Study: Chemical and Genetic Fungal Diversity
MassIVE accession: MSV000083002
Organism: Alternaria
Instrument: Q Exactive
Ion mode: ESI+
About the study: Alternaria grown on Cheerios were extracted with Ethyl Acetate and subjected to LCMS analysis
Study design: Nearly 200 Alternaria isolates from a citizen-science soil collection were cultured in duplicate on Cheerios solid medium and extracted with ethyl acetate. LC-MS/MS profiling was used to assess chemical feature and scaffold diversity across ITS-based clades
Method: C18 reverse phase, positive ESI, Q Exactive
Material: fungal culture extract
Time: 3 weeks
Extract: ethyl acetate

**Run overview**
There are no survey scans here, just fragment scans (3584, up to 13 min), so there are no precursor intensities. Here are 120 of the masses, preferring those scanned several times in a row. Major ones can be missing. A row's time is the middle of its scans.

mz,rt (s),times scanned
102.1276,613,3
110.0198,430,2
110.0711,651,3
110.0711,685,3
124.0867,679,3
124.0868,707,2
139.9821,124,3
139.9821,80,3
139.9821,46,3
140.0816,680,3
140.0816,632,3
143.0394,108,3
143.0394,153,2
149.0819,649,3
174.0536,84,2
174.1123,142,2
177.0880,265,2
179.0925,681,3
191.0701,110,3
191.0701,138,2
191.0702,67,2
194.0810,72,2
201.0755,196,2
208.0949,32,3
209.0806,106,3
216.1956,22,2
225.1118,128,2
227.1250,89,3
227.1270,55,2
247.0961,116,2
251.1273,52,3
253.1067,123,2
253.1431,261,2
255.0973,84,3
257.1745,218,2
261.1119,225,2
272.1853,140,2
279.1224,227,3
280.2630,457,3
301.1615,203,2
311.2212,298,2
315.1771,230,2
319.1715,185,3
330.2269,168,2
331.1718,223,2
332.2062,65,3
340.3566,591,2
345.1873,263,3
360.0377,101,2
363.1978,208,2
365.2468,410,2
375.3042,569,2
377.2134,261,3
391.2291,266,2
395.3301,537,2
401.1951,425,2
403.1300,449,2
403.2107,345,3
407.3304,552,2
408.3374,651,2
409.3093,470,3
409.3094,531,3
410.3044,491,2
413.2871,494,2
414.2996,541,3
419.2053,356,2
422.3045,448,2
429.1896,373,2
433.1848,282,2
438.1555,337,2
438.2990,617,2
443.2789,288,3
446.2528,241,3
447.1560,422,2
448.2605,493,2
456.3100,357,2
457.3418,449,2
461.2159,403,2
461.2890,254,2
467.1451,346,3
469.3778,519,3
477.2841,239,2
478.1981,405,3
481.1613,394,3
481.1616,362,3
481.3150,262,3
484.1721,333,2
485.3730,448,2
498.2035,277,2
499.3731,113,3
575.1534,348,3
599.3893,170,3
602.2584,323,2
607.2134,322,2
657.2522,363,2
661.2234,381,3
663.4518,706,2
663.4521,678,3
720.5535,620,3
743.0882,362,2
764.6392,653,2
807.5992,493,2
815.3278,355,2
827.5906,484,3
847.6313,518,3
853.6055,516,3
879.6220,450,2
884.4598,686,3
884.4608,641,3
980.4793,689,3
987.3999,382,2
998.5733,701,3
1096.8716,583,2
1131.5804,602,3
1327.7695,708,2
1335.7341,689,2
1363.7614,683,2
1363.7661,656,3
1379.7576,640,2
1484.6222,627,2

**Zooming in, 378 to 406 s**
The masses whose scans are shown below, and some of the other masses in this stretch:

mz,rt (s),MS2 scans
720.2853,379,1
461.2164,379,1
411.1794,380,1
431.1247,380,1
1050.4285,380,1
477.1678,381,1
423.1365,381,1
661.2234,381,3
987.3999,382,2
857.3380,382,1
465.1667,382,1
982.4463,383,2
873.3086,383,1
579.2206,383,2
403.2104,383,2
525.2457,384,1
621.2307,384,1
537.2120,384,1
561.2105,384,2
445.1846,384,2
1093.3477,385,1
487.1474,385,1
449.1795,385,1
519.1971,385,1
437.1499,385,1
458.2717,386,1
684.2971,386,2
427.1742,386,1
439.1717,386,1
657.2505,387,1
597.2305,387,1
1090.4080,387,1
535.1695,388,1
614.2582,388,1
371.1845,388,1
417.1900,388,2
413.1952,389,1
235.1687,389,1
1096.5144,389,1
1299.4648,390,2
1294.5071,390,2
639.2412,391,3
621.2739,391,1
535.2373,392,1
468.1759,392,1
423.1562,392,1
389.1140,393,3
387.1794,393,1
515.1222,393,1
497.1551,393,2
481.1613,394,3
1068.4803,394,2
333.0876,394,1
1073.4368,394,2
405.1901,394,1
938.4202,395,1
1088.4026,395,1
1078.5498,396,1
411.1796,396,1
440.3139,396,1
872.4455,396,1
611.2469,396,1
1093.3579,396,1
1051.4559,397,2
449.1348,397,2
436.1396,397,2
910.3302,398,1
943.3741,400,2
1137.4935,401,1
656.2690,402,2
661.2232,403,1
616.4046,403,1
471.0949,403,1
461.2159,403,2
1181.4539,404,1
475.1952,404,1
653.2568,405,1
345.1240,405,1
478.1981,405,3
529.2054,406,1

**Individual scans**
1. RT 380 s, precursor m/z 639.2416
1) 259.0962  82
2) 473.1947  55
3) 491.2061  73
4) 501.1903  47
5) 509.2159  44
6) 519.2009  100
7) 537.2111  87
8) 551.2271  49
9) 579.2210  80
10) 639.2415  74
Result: Assigned ions: 537.2111 C30H33O9+, 519.2009 C30H31O8+. C34H38O12, [M+H]+, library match (level 2). SMILES C1(=O)C(=C2C(=O)C(C)(OC(C)=O)C(=O)C3=COC4(CCCC(C)O4)CC32)C2=CC3(CCCC(C)O3)OC=C2C(=O)C1(C)OC(C)=O

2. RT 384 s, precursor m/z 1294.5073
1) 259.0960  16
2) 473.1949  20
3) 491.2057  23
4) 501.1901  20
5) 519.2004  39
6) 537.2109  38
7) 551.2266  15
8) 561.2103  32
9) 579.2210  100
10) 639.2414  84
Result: Composition C68H80NO24+; not identified further. This ion alone may not settle the call. Some main peaks are unassigned, so the spectrum may be mixed.

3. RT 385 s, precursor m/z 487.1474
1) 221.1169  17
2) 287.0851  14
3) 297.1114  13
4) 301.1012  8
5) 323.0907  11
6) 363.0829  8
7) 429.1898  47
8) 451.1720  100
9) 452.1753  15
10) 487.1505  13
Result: Precursor loses HCl to 451.1720. Likely formula C24H29ClO7 ([M+Na]+, ion C24H29ClNaO7+). This ion alone may not settle the call.

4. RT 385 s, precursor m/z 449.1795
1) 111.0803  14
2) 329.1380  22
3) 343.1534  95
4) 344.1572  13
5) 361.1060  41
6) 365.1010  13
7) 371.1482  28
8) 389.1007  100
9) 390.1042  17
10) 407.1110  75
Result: Assigned product ions: 371.1482 C21H23O6+, 361.1060 C22H17O5+, 343.1534 C20H23O5+, 329.1380 C19H21O5+. Likely formula C23H28O9 ([M+H]+, ion C23H29O9+).

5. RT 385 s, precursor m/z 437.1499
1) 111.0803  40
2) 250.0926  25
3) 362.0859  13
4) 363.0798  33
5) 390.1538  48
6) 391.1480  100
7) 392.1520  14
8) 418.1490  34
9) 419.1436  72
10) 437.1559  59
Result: Fragments with one fitting formula: 111.0803 C7H11O+. Formula: undetermined. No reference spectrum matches.

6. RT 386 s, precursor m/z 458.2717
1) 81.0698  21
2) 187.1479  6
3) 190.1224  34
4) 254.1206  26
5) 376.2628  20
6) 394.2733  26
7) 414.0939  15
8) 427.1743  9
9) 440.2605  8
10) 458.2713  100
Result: Precursor loses H2O to 440.2605. Fragments: 394.2733 C26H36NO2+, 254.1206 C13H20NO2S+, 190.1224 C12H16NO+. Best ion formula, uncertain: C27H40NO3S+.

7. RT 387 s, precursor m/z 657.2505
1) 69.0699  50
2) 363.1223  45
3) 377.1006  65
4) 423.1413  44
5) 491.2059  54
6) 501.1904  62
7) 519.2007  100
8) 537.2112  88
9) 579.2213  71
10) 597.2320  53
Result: Best ion formula, uncertain: C34H41O13+. This ion alone may not settle the call.

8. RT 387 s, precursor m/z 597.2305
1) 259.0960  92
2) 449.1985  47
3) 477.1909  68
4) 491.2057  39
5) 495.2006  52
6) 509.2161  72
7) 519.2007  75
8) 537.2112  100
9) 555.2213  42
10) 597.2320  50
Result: Level 3: related to the [M+H]+ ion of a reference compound, CC(=O)OC1(C)C(=O)C2=COC3(C=C2C(=C2C(=O)C(C)(OC(C)=O)C(=O)C4=COC5(CCCC(C)O5)CC42)C1=O)CCCC(C)O3, with -C2H2O (-42.0106 Da). 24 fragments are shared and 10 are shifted. So [M+H]+ of C32H36O11. The link is tentative.

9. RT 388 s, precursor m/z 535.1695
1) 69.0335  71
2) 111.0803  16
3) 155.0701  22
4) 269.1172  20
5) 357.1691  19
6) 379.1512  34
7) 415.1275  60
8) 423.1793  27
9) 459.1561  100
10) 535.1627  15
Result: Fragments with one fitting formula: 155.0701 C8H11O3+, 111.0803 C7H11O+, 69.0335 C4H5O+. Formula: undetermined. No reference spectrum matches.

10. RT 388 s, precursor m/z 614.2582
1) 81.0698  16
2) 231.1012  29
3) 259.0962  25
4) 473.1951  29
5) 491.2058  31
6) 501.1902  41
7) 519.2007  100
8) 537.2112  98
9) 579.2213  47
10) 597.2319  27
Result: Elutes with scan 8, and together they fit one molecule, C32H36O11, as [M+H]+ there and [M+NH4]+ here. The ion is then C32H40NO11+.

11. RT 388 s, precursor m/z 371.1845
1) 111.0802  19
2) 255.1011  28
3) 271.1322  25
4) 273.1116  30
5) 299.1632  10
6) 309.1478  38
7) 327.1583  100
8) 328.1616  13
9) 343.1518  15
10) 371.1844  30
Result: Fragments: 327.1583 C20H23O4+, 309.1478 C20H21O3+, 273.1116 C16H17O4+, 255.1011 C16H15O3+. Composition C22H27O5+; not identified further.

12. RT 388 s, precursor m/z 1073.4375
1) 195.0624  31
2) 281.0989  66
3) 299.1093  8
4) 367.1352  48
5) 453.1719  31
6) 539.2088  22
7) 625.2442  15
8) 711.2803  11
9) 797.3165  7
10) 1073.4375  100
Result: Likely formula C48H74O25 ([M+Na]+, ion C48H74NaO25+). Likely class: Carboxylic acids and derivatives.
Possible structures for C48H74O25 [M+Na]+ (probability): 0.22 CC(O)CC(=O)OC(C)CC(=O)OC(C)CC(=O)OC(C)CC(=O)OC(C)CC(=O)OC(C)CC(=O)OC(C)CC(=O)OC(C)CC(=O)OC(C)CC(=O)OC(C)CC(=O)OC(C)CC(=O)OC(C)CC(=O)O (in silico) | 0.78 not listed

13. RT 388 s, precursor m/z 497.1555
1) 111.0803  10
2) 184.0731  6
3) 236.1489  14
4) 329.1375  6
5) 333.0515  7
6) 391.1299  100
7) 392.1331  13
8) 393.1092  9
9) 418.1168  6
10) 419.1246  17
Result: Fragments with one fitting formula: 111.0803 C7H11O+. Formula: undetermined. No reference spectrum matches.

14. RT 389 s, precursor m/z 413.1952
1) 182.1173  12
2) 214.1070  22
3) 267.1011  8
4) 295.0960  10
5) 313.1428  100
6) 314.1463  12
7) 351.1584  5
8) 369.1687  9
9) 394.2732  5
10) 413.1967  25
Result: Best ion formula, uncertain: C24H29O6+. This ion alone may not settle the call.

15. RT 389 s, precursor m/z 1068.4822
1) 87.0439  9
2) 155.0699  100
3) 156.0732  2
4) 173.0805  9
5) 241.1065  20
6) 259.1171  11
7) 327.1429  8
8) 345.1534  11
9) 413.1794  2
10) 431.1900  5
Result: Elutes with scan 12, and together they fit one molecule, C48H74O25, as [M+Na]+ there and [M+NH4]+ here. So this ion is probably C48H78NO25+.
Possible structures for C48H74O25 [M+NH4]+ (probability): 0.21 CC(O)CC(=O)OC(C)CC(=O)OC(C)CC(=O)OC(C)CC(=O)OC(C)CC(=O)OC(C)CC(=O)OC(C)CC(=O)OC(C)CC(=O)OC(C)CC(=O)OC(C)CC(=O)OC(C)CC(=O)OC(C)CC(=O)O (in silico) | 0.79 not listed

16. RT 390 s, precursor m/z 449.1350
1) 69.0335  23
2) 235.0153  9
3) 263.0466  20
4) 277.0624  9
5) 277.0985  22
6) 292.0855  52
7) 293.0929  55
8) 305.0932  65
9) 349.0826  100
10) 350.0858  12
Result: Fragments with one fitting formula: 69.0335 C4H5O+. Formula candidates: C19H26N2NaO7S+ 0.21. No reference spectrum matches.

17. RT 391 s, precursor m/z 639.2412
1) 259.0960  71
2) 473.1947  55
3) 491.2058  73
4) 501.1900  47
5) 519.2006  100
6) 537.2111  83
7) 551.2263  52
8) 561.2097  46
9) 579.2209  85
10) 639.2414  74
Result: Neutral losses: C2H4O2 (acetic acid) to 579.2209. Level 2: C34H38O12 | [M+H]+ | CC(=O)OC1(C)C(=O)C2=COC3(C=C2C(=C2C(=O)C(C)(OC(C)=O)C(=O)C4=COC5(CCCC(C)O5)CC42)C1=O)CCCC(C)O3

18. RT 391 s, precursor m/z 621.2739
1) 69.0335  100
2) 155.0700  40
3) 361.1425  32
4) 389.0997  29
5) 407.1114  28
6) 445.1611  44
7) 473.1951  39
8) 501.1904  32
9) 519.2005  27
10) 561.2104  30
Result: Fragments with one fitting formula: 155.0700 C8H11O3+, 69.0335 C4H5O+. Formula: undetermined. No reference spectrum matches.

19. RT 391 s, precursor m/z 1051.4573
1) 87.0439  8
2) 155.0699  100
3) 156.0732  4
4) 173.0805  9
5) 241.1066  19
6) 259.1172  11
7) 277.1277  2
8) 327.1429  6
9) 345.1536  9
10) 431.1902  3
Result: Comes out with scan 12, and the two masses fit one molecule, C48H74O25, as [M+Na]+ there and [M+H]+ here. So this ion is probably C48H75O25+.

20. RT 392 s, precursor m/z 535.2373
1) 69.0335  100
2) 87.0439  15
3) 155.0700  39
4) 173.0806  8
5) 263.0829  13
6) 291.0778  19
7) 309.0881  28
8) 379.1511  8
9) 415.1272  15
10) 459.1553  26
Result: Fragments with one fitting formula: 155.0700 C8H11O3+, 87.0439 C4H7O2+, 69.0335 C4H5O+. Formula: undetermined. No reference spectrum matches.

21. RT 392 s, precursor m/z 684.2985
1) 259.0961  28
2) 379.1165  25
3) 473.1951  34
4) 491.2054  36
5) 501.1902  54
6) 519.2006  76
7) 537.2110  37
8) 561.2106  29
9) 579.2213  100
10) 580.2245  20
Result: Formula: undetermined. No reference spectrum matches.

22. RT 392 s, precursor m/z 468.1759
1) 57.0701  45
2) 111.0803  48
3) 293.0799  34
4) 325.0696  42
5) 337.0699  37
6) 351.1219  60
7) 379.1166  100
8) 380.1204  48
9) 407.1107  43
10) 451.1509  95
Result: Precursor ion composition C24H26N3O7+; no structure assigned.

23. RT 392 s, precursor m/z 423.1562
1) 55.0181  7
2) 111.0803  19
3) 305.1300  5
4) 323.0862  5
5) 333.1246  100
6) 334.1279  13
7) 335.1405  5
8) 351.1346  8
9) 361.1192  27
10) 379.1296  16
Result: Fragments with one fitting formula: 111.0803 C7H11O+, 55.0181 C3H3O+. Formula: undetermined. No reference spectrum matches.

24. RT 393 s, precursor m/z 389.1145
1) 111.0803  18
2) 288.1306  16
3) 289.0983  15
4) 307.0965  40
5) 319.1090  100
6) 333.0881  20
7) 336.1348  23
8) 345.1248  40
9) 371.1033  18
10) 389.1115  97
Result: Precursor loses H2O to 371.1033, CO2 to 345.1248. Fragments with one fitting formula: 111.0803 C7H11O+. Formula candidates: C21H22ClO5+ 0.16. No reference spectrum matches.

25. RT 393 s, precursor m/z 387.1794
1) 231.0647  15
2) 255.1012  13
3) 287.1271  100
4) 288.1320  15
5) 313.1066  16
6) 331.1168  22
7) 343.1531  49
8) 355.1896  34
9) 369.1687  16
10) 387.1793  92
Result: Peaks explained: 369.1687 C22H25O5+, 343.1531 C20H23O5+, 331.1168 C18H19O6+, 287.1271 C17H19O4+. Composition C22H27O6+; not identified further.

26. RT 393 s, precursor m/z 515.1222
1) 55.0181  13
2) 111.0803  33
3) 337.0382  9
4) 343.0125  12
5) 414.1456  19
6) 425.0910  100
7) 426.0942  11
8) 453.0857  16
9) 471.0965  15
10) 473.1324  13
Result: Fragments with one fitting formula: 111.0803 C7H11O+, 55.0181 C3H3O+. Formula: undetermined. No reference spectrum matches.

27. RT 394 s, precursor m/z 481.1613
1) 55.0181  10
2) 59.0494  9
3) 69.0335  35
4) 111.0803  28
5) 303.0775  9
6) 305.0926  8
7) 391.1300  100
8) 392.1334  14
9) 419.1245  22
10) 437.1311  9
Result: Probably not a sample metabolite as such: iron adduct ion, FeC18H35NO10+.

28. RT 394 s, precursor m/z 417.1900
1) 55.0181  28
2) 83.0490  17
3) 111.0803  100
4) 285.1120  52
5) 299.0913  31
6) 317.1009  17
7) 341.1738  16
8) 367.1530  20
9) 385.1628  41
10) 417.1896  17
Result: Fragments: 285.1120 C17H17O4+, 111.0803 C7H11O+. Likely formula C23H28O7 ([M+H]+, ion C23H29O7+).

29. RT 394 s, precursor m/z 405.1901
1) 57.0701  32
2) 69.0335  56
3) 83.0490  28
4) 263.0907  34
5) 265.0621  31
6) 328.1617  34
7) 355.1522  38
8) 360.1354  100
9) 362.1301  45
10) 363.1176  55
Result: Likely formula C22H28O7 ([M+H]+, ion C22H29O7+).

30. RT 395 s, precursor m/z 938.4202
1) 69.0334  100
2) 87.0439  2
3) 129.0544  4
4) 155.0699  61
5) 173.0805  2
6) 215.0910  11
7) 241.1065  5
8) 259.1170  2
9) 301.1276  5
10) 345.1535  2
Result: Assigned ions: 301.1276 C14H21O7+, 241.1065 C12H17O5+, 215.0910 C10H15O5+, 155.0699 C8H11O3+, 69.0334 C4H5O+. Likely formula C42H64O22 ([M+NH4]+, ion C42H68NO22+). Likely class: Carboxylic acids and derivatives.
Possible structures for C42H64O22 [M+NH4]+ (probability): 0.22 CC(=O)OC(C)CC(=O)OC(C)CC(=O)OC(C)CC(=O)OC(C)CC(=O)OC(C)CC(=O)OC(C)CC(=O)OC(C)CC(=O)OC(C)CC(=O)OC(C)CC(=O)OC(C)CC(=O)O (in silico) | 0.78 not listed

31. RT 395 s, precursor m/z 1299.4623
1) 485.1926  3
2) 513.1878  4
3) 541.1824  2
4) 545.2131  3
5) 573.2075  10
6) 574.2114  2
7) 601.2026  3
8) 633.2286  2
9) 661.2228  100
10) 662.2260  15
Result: Best ion formula, uncertain: C68H76NaO24+. This ion alone may not settle the call. Some main peaks are unassigned, so the spectrum may be mixed.

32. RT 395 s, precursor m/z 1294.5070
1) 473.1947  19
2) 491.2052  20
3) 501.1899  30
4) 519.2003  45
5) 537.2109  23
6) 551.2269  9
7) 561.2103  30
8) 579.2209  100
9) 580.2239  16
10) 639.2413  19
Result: Composition C68H80NO24+; not identified further. This ion alone may not settle the call. Some main peaks are unassigned, so the spectrum may be mixed.

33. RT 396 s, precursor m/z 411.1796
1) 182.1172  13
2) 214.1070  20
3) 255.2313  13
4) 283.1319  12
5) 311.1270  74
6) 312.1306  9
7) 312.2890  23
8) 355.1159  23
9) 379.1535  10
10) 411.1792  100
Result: Precursor loses CH4O to 379.1535. Assigned product ions: 379.1535 C23H23O5+, 355.1159 C20H19O6+, 311.1270 C19H19O4+, 283.1319 C18H19O3+. Best ion formula, uncertain: C24H27O6+.

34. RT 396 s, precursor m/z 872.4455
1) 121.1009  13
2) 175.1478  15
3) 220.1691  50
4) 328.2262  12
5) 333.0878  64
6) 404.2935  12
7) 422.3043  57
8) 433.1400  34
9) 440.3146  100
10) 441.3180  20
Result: Fragments with one fitting formula: 121.1009 C9H13+. Formula: undetermined. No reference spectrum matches.

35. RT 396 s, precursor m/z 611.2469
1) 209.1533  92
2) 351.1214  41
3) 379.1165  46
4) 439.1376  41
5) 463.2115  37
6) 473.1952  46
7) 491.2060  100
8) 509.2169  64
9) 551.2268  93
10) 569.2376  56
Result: Precursor loses C2H2O to 569.2376, C2H4O2 to 551.2268. Assigned product ions: 551.2268 C31H35O9+, 509.2169 C29H33O8+, 491.2060 C29H31O7+, 209.1533 C13H21O2+. Likely formula C33H38O11 ([M+H]+, ion C33H39O11+).

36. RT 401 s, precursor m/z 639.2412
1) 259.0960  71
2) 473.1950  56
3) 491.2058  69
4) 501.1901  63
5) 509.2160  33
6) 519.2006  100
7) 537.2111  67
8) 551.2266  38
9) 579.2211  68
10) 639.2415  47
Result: Fragment formulas: 519.2006 C30H31O8+, 491.2058 C29H31O7+, 259.0960 C15H15O4+. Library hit: CC(=O)OC1(C)C(=O)C2=COC3(C=C2C(=C2C(=O)C(C)(OC(C)=O)C(=O)C4=COC5(CCCC(C)O5)CC42)C1=O)CCCC(C)O3; C34H38O12; [M+H]+.

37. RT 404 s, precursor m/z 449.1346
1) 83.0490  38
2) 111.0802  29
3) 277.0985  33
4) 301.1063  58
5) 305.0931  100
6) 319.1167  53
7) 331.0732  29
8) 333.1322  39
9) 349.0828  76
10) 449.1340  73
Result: Fragments with one fitting formula: 111.0802 C7H11O+, 83.0490 C5H7O+. Formula candidates: C19H26N2NaO7S+ 0.09. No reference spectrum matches.

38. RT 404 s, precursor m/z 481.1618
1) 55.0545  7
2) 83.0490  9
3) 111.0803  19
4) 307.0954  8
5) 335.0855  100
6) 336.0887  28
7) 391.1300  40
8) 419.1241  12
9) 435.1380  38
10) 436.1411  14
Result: Fragments with one fitting formula: 111.0803 C7H11O+, 83.0490 C5H7O+, 55.0545 C4H7+. Formula: undetermined. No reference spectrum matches.

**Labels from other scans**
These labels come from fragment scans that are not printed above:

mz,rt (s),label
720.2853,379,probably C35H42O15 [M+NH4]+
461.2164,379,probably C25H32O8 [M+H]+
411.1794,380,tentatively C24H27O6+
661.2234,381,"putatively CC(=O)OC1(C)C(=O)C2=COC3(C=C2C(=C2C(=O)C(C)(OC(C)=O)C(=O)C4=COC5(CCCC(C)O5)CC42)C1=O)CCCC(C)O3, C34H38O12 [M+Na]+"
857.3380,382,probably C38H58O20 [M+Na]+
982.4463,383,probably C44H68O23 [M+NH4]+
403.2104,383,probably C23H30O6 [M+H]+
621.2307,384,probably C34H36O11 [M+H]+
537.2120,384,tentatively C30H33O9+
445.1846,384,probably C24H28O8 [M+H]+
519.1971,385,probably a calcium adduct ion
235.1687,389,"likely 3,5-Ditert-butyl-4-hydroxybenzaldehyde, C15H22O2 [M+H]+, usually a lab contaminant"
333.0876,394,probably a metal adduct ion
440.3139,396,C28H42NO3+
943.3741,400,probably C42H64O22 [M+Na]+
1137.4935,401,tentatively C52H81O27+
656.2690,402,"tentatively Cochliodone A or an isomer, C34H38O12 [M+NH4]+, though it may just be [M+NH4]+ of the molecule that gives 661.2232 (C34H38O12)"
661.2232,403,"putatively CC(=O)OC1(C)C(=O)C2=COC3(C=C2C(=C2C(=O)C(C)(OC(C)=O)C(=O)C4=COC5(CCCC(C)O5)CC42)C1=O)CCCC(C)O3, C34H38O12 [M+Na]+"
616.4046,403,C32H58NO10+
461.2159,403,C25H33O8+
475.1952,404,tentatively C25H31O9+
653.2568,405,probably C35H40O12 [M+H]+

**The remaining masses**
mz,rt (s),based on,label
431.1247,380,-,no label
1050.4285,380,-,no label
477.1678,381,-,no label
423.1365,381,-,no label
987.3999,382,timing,probably [M+Na]+ of the molecule that gives 982.4463 (C44H68O23)
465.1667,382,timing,probably [M+H]+ of the molecule that gives 487.1474 (C24H29ClO7)
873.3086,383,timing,probably [M+K]+ of the molecule that gives 857.3380 (C38H58O20)
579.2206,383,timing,probably [M+H-H2O]+ of the molecule that gives 597.2305 (C32H36O11)
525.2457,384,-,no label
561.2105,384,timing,probably [M+H-2H2O]+ of the molecule that gives 597.2305 (C32H36O11)
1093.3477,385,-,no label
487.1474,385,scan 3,probably C24H29ClO7 [M+Na]+
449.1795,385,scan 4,probably C23H28O9 [M+H]+
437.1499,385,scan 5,no label
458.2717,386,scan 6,tentatively C27H40NO3S+
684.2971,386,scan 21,no label
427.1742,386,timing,probably [M+H-H2O]+ of the molecule that gives 445.1846 (C24H28O8)
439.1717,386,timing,probably [M+Na]+ of the molecule that gives 417.1900 (C23H28O7)
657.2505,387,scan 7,tentatively C34H41O13+
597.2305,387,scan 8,probably C32H36O11 [M+H]+
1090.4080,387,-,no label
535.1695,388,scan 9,no label
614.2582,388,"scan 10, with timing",probably [M+NH4]+ of the molecule that gives 597.2305 (C32H36O11)
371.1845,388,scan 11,C22H27O5+
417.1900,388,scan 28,probably C23H28O7 [M+H]+
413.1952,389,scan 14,tentatively C24H29O6+
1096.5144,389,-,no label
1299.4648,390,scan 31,tentatively C68H76NaO24+ (the spectrum may be mixed)
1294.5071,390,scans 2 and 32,probably C68H80NO24+ (the spectrum may be mixed)
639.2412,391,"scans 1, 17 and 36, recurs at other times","putatively CC(=O)OC1(C)C(=O)C2=COC3(C=C2C(=C2C(=O)C(C)(OC(C)=O)C(=O)C4=COC5(CCCC(C)O5)CC42)C1=O)CCCC(C)O3, C34H38O12 [M+H]+ (perhaps background, or a peak's tail)"
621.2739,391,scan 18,no label
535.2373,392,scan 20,no label
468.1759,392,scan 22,C24H26N3O7+
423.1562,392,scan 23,no label
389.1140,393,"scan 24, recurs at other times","no label (perhaps background, or a peak's tail)"
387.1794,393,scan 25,C22H27O6+
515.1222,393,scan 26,no label
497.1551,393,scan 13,no label
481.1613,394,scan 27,probably an iron adduct ion
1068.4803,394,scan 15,probably C48H74O25 [M+NH4]+
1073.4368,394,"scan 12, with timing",probably [M+Na]+ of the molecule that gives 1068.4803 (C48H74O25)
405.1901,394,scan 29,probably C22H28O7 [M+H]+
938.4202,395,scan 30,probably C42H64O22 [M+NH4]+
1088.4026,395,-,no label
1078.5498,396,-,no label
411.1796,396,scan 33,tentatively C24H27O6+
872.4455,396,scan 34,no label
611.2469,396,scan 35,probably C33H38O11 [M+H]+
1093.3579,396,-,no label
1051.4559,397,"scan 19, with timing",probably [M+H]+ of the molecule that gives 1068.4803 (C48H74O25)
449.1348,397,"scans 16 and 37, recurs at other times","no label (perhaps background, or a peak's tail)"
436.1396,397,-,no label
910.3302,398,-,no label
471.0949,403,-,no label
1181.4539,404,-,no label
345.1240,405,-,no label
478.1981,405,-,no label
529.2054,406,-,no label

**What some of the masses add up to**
- At 382 s, 2 masses probably come from one molecule, C38H58O20: 857.3380 [M+Na]+ and 873.3086 [M+K]+.
- At 383 s, 2 masses probably come from one molecule, C44H68O23: 982.4463 [M+NH4]+ and 987.3999 [M+Na]+.
- At 384 s, 2 masses probably come from one molecule, C24H28O8: 445.1846 [M+H]+ and 427.1742 [M+H-H2O]+.
- At 385 s, 2 masses probably come from one molecule, C24H29ClO7: 487.1474 [M+Na]+ and 465.1667 [M+H]+.
- At 387 s, 4 masses probably come from one molecule, C32H36O11: 597.2305 [M+H]+, 614.2582 [M+NH4]+, 579.2206 [M+H-H2O]+ and 561.2105 [M+H-2H2O]+.
- At 388 s, 2 masses probably come from one molecule, C23H28O7: 417.1900 [M+H]+ and 439.1717 [M+Na]+.
- At 394 s, 3 masses probably come from one molecule, C48H74O25: 1068.4803 [M+NH4]+, 1051.4559 [M+H]+ and 1073.4368 [M+Na]+.